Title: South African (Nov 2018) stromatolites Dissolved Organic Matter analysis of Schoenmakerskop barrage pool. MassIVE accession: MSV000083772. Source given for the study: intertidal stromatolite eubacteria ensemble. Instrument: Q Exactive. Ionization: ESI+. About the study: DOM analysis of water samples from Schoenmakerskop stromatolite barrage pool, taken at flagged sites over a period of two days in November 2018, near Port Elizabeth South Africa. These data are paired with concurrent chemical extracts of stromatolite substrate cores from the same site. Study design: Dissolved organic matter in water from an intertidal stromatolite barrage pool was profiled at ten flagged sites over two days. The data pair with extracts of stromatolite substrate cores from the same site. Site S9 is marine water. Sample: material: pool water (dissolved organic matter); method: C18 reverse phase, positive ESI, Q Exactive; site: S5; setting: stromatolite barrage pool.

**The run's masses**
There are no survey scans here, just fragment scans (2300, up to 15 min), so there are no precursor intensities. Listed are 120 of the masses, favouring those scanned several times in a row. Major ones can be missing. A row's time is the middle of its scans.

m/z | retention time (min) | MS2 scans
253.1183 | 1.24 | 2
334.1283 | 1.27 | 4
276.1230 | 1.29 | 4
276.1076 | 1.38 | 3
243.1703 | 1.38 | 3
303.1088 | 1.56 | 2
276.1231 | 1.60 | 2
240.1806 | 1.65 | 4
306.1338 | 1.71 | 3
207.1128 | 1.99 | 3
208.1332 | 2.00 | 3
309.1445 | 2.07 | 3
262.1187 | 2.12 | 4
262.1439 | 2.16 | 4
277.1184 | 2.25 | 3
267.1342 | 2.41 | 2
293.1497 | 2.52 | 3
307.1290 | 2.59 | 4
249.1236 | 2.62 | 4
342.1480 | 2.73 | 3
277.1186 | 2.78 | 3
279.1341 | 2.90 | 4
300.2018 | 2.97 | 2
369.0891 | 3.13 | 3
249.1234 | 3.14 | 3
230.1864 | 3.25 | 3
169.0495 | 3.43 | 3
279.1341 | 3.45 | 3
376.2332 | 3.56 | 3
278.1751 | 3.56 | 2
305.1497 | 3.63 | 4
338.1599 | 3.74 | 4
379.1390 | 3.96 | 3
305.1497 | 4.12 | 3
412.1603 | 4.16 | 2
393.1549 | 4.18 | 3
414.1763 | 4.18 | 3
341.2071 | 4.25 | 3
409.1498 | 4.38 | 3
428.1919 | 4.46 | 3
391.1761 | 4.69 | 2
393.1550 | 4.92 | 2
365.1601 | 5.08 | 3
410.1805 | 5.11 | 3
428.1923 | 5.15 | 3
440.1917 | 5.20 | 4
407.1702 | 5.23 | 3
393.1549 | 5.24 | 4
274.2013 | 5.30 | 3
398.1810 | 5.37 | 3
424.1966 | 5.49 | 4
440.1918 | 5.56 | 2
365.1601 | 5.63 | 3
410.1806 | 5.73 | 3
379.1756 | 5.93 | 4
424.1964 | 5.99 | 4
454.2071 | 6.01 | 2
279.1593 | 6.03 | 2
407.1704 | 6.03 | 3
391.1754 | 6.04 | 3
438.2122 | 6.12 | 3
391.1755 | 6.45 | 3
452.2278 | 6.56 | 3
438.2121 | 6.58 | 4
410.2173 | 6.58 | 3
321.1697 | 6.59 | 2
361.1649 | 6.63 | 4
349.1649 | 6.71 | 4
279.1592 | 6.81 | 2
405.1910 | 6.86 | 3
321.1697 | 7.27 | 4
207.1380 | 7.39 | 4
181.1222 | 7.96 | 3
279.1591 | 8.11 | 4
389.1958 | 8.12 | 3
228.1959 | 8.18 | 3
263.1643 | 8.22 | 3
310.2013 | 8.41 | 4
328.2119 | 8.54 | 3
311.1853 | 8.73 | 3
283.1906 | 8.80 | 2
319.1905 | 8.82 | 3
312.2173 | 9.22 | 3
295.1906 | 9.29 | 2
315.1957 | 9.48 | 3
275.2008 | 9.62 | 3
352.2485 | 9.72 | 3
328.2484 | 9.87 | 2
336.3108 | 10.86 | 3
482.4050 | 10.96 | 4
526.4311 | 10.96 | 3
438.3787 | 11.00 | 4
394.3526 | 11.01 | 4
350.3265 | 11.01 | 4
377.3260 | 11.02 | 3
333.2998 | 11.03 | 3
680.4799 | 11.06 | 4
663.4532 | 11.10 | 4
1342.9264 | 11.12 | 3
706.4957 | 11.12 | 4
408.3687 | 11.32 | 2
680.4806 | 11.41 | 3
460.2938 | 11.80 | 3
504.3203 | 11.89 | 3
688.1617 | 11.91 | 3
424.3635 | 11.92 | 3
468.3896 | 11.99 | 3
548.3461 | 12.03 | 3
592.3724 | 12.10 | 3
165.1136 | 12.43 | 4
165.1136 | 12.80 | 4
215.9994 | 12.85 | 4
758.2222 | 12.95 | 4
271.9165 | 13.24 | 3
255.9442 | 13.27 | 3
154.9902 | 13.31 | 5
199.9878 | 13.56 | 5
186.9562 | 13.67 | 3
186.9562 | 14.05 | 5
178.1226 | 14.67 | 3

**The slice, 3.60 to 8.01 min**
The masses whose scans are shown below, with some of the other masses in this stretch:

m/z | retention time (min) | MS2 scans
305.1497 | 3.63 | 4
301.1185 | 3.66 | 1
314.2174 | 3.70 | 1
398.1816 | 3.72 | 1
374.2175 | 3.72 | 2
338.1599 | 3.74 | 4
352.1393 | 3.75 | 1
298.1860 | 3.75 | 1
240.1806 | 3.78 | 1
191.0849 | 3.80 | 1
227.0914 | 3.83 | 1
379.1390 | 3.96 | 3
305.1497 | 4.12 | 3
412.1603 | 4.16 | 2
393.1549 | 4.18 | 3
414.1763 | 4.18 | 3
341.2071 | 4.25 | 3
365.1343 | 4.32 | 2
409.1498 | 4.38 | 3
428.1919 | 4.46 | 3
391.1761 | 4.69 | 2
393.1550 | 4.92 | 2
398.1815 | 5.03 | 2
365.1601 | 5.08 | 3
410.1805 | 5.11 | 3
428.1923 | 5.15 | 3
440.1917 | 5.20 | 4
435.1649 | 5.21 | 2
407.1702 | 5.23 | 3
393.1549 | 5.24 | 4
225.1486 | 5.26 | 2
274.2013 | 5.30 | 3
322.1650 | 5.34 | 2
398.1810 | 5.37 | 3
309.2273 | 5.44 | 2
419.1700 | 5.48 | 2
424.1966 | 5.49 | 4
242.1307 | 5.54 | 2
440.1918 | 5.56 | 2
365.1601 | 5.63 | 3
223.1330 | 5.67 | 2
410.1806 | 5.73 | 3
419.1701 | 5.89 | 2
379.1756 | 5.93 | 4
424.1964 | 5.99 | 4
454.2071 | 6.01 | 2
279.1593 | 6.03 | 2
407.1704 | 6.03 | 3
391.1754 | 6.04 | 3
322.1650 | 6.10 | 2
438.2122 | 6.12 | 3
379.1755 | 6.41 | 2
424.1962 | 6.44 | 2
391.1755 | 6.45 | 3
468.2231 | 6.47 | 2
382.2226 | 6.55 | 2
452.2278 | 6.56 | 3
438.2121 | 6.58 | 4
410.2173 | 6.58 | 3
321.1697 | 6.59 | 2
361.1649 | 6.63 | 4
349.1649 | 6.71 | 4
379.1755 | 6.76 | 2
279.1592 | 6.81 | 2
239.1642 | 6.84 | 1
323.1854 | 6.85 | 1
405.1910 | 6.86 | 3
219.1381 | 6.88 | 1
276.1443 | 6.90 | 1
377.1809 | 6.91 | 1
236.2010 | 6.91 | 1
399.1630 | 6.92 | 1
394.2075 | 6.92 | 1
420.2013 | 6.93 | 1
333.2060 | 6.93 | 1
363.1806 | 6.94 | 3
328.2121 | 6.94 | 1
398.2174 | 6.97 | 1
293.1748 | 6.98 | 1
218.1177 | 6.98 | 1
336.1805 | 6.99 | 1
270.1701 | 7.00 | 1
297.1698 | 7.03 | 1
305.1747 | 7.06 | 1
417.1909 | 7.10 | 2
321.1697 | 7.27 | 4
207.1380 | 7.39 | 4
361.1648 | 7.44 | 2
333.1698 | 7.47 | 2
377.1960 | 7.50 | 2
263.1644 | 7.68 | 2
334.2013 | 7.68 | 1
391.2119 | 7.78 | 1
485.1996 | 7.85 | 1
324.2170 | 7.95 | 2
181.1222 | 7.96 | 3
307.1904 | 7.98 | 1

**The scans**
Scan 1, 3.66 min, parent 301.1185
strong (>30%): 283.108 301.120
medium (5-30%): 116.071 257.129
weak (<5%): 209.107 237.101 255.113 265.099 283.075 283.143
The ion is C16H17N2O4+. (p = 1.00)

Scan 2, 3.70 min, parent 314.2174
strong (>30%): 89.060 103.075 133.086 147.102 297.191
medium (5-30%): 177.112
Ion C13H32NO7+, likely [M+NH4]+ of C13H28O7; structure open. (p = 0.99).
Candidates for C13H28O7 [M+NH4]+, with the chance of each: hexaethylene glycol monomethyl ether, COCCOCCOCCOCCOCCOCCO 0.46; not listed 0.54

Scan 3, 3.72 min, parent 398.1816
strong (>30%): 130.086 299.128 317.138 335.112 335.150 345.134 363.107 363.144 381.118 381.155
The ion is C19H28NO8+. (p = 0.99)

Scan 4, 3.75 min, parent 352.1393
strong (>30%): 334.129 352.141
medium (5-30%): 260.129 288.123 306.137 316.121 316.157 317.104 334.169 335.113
The ion is C17H22NO7+. (p = 0.93)

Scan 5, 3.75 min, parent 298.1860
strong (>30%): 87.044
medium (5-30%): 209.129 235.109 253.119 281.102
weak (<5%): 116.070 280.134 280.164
Ion C12H28NO7+, likely [M+NH4]+ of C12H24O7; structure open. A better scan would help confirm this. (p = 0.93)

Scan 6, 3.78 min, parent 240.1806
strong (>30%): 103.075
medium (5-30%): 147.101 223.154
Tetraglyme, COCCOCCOCCOCCOC; C10H22O5, [M+NH4]+. No standard was run. (p = 0.97).
Candidates for C10H22O5 [M+NH4]+, with the chance of each: Tetraglyme, COCCOCCOCCOCCOC 0.97; not listed 0.03

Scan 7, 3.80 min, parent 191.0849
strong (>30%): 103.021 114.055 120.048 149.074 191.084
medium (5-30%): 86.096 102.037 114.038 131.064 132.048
The ion is C7H15N2O2S+. (p = 1.00) Class: Carboxylic acids and derivatives.

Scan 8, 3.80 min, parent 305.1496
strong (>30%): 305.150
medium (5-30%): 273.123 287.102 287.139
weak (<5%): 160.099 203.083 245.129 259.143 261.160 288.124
The ion is C16H21N2O4+. (p = 0.97)

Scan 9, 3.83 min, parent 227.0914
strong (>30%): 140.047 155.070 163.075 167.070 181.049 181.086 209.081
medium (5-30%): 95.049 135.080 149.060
Ion C11H15O5+, likely [M+H]+ of C11H14O5; structure open. (p = 0.95)

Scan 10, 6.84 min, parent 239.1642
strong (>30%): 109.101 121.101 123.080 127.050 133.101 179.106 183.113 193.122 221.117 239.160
The ion is C14H23O3+. (p = 0.99)

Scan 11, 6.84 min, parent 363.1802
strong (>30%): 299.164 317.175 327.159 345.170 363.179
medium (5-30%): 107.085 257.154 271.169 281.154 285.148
Ion C20H27O6+, likely [M+H]+ of C20H26O6; structure open. (p = 0.91)

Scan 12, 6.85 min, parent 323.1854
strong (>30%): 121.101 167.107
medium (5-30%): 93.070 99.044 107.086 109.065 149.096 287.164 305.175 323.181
The ion is C18H27O5+. (p = 0.99)

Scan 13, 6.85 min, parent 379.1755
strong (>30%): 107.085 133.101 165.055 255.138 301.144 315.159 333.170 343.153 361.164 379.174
The ion is C20H27O7+. (p = 1.00)

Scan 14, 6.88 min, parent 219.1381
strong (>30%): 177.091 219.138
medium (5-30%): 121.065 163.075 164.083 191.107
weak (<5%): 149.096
The ion is C14H19O2+. (p = 0.99)

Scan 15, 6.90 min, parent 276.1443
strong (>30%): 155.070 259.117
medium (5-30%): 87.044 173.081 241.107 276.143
The ion is C12H22NO6+. (p = 1.00)

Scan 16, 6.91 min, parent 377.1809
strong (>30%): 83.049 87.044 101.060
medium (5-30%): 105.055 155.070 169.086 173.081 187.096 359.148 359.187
Ion C17H29O9+, likely [M+H]+ of C17H28O9; structure open. (p = 0.93)

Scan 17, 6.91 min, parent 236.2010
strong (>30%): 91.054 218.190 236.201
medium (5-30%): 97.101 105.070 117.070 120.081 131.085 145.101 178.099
Ion C15H26NO+, likely [M+H]+ of C15H25NO; structure open. (p = 0.98). Class: Benzene and substituted derivatives.
Candidates for C15H25NO [M+H]+, with the chance of each: 2-amino-1-phenylnonan-3-ol, CCCCCCC(O)C(N)Cc1ccccc1 0.23; 2-amino-7-methyl-1-phenyloctan-3-ol, CC(C)CCCC(O)C(N)Cc1ccccc1 0.04; not listed 0.73

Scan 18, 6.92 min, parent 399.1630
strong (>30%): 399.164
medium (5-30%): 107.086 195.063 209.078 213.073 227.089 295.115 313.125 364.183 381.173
Elutes with scan 16, and together they fit one molecule, C17H28O9, as [M+H]+ there and [M+Na]+ here. That would make the ion C17H28NaO9+.
Candidates for C17H28O9 [M+Na]+, with the chance of each: COC(=O)CC(C)OC(=O)CC(C)OC(=O)CC(C)OC(=O)CC(C)O (in silico) 0.10; not listed 0.90

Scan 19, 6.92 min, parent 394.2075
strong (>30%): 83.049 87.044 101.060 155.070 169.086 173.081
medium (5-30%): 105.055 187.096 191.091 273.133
Elutes with scan 16, and the two masses fit one molecule, C17H28O9, as [M+H]+ there and [M+NH4]+ here. The ion is then C17H32NO9+.
Candidates for C17H28O9 [M+NH4]+, with the chance of each: CCC(O)CC(=O)OC(C)CC(=O)OC(C)CC(=O)OC(C)CC(=O)O (in silico) 0.09; COC(=O)CC(C)OC(=O)CC(C)OC(=O)CC(C)OC(=O)CC(C)O (in silico) 0.03; not listed 0.88

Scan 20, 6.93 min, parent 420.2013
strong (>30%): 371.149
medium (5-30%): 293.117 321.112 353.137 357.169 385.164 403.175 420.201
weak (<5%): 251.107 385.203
Ion C22H30NO7+, likely [M+NH4]+ of C22H26O7; structure open. (p = 0.95)

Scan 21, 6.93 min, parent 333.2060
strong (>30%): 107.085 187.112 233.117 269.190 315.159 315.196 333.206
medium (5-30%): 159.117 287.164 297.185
The ion is C20H29O4+. (p = 1.00)

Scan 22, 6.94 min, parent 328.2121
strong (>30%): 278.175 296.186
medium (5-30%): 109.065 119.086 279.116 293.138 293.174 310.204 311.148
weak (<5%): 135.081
Best ion formula, uncertain: C17H30NO5+. (p = 0.82)

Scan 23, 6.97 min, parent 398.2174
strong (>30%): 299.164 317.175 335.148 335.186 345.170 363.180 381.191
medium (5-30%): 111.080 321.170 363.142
Ion C20H32NO7+, likely [M+NH4]+ of C20H28O7; structure open. (p = 0.99)

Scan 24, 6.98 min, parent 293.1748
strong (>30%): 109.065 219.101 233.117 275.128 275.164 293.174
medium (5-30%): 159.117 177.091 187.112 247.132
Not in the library, but it fragments like parthenolide (C=C1C(=O)OC2C1CCC(C)=CCCC1(C)OC21) offset by +44.0262 = +C2H4O. 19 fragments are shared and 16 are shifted. Ion C17H25O4+, neutral C17H24O4. The scaffold is a hypothesis.

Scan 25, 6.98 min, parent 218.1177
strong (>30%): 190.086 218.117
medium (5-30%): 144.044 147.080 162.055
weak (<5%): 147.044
The ion is C13H16NO2+. (p = 1.00)

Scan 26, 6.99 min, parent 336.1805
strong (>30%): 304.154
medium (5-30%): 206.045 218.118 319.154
The ion is C18H26NO5+. (p = 1.00)

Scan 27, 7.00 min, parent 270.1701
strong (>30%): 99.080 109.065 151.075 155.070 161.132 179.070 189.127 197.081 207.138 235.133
The ion is C14H24NO4+. (p = 0.99)

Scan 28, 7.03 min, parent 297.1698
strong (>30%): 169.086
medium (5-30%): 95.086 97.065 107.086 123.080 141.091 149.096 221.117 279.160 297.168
The ion is C16H25O5+. (p = 1.00)

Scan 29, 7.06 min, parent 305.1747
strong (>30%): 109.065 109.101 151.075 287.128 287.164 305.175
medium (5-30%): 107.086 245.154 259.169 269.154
The ion is C18H25O4+. (p = 0.99)

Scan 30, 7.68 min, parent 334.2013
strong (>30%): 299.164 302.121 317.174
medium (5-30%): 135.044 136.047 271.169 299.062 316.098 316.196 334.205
Ion C19H28NO4+, likely [M+NH4]+ of C19H24O4; structure open. (p = 0.99)

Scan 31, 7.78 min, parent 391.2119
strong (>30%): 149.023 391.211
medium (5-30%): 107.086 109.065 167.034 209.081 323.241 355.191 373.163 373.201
The ion is C22H31O6+. (p = 1.00)

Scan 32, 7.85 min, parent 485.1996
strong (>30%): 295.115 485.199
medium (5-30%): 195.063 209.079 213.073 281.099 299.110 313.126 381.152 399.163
Ion C21H34NaO11+, likely [M+Na]+ of C21H34O11; structure open. (p = 0.95).
Candidates for C21H34O11 [M+Na]+, with the chance of each: COC(=O)CC(C)OC(=O)CC(C)OC(=O)CC(C)OC(=O)CC(C)OC(=O)CC(C)O (in silico) 0.20; not listed 0.80

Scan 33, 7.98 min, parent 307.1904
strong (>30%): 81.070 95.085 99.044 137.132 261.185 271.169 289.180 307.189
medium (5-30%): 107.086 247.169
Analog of parthenolide (C=C1C(=O)OC2C1CCC(C)=CCCC1(C)OC21); mass difference +58.0419, +C3H6O. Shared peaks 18, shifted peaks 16. Likely C18H26O4, observed as [M+H]+. The scaffold is a hypothesis.

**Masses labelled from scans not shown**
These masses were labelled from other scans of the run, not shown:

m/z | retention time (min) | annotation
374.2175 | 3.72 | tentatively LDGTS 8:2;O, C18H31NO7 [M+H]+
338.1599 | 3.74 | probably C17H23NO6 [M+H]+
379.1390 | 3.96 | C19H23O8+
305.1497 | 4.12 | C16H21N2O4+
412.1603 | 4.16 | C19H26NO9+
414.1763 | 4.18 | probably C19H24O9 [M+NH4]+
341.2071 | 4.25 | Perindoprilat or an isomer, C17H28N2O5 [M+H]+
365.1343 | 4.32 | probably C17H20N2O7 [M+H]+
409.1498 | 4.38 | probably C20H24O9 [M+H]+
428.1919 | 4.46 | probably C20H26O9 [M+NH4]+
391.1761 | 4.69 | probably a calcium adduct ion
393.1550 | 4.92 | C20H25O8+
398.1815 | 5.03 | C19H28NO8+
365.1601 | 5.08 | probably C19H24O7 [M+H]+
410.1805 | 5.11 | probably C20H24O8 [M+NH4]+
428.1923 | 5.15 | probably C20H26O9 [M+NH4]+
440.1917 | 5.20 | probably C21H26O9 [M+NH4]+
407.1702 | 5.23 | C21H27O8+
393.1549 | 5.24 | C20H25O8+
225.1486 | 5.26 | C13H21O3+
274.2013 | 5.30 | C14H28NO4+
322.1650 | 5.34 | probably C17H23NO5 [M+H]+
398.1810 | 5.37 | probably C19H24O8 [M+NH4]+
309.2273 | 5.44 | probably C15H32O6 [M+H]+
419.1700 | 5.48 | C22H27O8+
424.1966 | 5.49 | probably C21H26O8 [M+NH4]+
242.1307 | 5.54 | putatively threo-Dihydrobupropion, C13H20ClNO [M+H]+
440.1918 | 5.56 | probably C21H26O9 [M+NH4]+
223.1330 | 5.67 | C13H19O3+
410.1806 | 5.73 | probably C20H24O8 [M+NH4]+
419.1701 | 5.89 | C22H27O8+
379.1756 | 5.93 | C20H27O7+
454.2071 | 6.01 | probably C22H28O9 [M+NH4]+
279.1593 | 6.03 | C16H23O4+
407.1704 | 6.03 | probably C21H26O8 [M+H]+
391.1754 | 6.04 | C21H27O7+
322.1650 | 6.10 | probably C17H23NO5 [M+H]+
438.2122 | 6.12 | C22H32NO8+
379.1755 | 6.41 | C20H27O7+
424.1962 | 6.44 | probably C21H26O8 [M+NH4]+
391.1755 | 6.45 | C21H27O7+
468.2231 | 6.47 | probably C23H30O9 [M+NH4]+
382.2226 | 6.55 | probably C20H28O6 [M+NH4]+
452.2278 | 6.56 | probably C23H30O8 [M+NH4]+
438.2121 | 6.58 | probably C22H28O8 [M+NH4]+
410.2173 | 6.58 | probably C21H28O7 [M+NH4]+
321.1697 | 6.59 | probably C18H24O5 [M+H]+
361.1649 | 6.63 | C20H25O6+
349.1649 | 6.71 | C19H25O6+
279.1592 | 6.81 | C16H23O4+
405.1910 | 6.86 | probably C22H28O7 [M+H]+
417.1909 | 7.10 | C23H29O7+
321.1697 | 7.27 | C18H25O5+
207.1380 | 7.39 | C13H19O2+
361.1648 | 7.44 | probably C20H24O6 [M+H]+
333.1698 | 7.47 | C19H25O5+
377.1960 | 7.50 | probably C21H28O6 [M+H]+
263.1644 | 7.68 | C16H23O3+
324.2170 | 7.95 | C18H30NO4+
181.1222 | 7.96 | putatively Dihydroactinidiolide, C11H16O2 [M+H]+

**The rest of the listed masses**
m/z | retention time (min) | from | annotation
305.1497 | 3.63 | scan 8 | C16H21N2O4+
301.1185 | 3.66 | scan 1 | C16H17N2O4+
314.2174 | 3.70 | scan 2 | probably C13H28O7 [M+NH4]+, in a PEG-type series, so probably a contaminant
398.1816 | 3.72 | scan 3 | C19H28NO8+
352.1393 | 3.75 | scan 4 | C17H22NO7+
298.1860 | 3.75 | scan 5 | probably C12H24O7 [M+NH4]+
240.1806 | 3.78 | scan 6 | Tetraglyme, C10H22O5 [M+NH4]+, usually a lab contaminant
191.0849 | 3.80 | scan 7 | C7H15N2O2S+
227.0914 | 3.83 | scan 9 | probably C11H14O5 [M+H]+
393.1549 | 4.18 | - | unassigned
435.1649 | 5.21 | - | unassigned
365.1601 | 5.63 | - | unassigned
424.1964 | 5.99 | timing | probably [M+NH4]+ of the molecule that gives 407.1704 (C21H26O8)
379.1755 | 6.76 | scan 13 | C20H27O7+
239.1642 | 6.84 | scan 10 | C14H23O3+
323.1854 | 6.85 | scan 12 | C18H27O5+
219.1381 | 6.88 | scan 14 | C14H19O2+
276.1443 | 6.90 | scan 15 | C12H22NO6+
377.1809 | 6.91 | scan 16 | probably C17H28O9 [M+H]+
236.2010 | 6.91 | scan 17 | probably C15H25NO [M+H]+
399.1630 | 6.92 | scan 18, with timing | probably [M+Na]+ of the molecule that gives 377.1809 (C17H28O9)
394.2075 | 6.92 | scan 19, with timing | probably [M+NH4]+ of the molecule that gives 377.1809 (C17H28O9)
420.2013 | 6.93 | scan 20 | probably C22H26O7 [M+NH4]+
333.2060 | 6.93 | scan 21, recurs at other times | C20H29O4+ (perhaps background, or a peak's tail)
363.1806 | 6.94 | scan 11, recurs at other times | probably C20H26O6 [M+H]+ (perhaps background, or a peak's tail)
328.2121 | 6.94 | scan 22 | tentatively C17H30NO5+
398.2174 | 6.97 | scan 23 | probably C20H28O7 [M+NH4]+
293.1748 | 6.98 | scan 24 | C17H25O4+
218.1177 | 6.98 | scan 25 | C13H16NO2+
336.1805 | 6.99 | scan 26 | C18H26NO5+
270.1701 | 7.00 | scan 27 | C14H24NO4+
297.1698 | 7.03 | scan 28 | C16H25O5+
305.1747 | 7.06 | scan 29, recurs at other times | C18H25O4+ (perhaps background, or a peak's tail)
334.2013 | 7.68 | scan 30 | probably C19H24O4 [M+NH4]+
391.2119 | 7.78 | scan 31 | C22H31O6+
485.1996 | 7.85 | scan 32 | probably C21H34O11 [M+Na]+
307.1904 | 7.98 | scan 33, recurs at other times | probably C18H26O4 [M+H]+ (perhaps background, or a peak's tail)

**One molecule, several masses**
- At 6.03 min, 2 masses probably come from one molecule, C21H26O8: 407.1704 [M+H]+ and 424.1964 [M+NH4]+.
- At 6.91 min, 3 masses probably come from one molecule, C17H28O9: 377.1809 [M+H]+, 399.1630 [M+Na]+ and 394.2075 [M+NH4]+.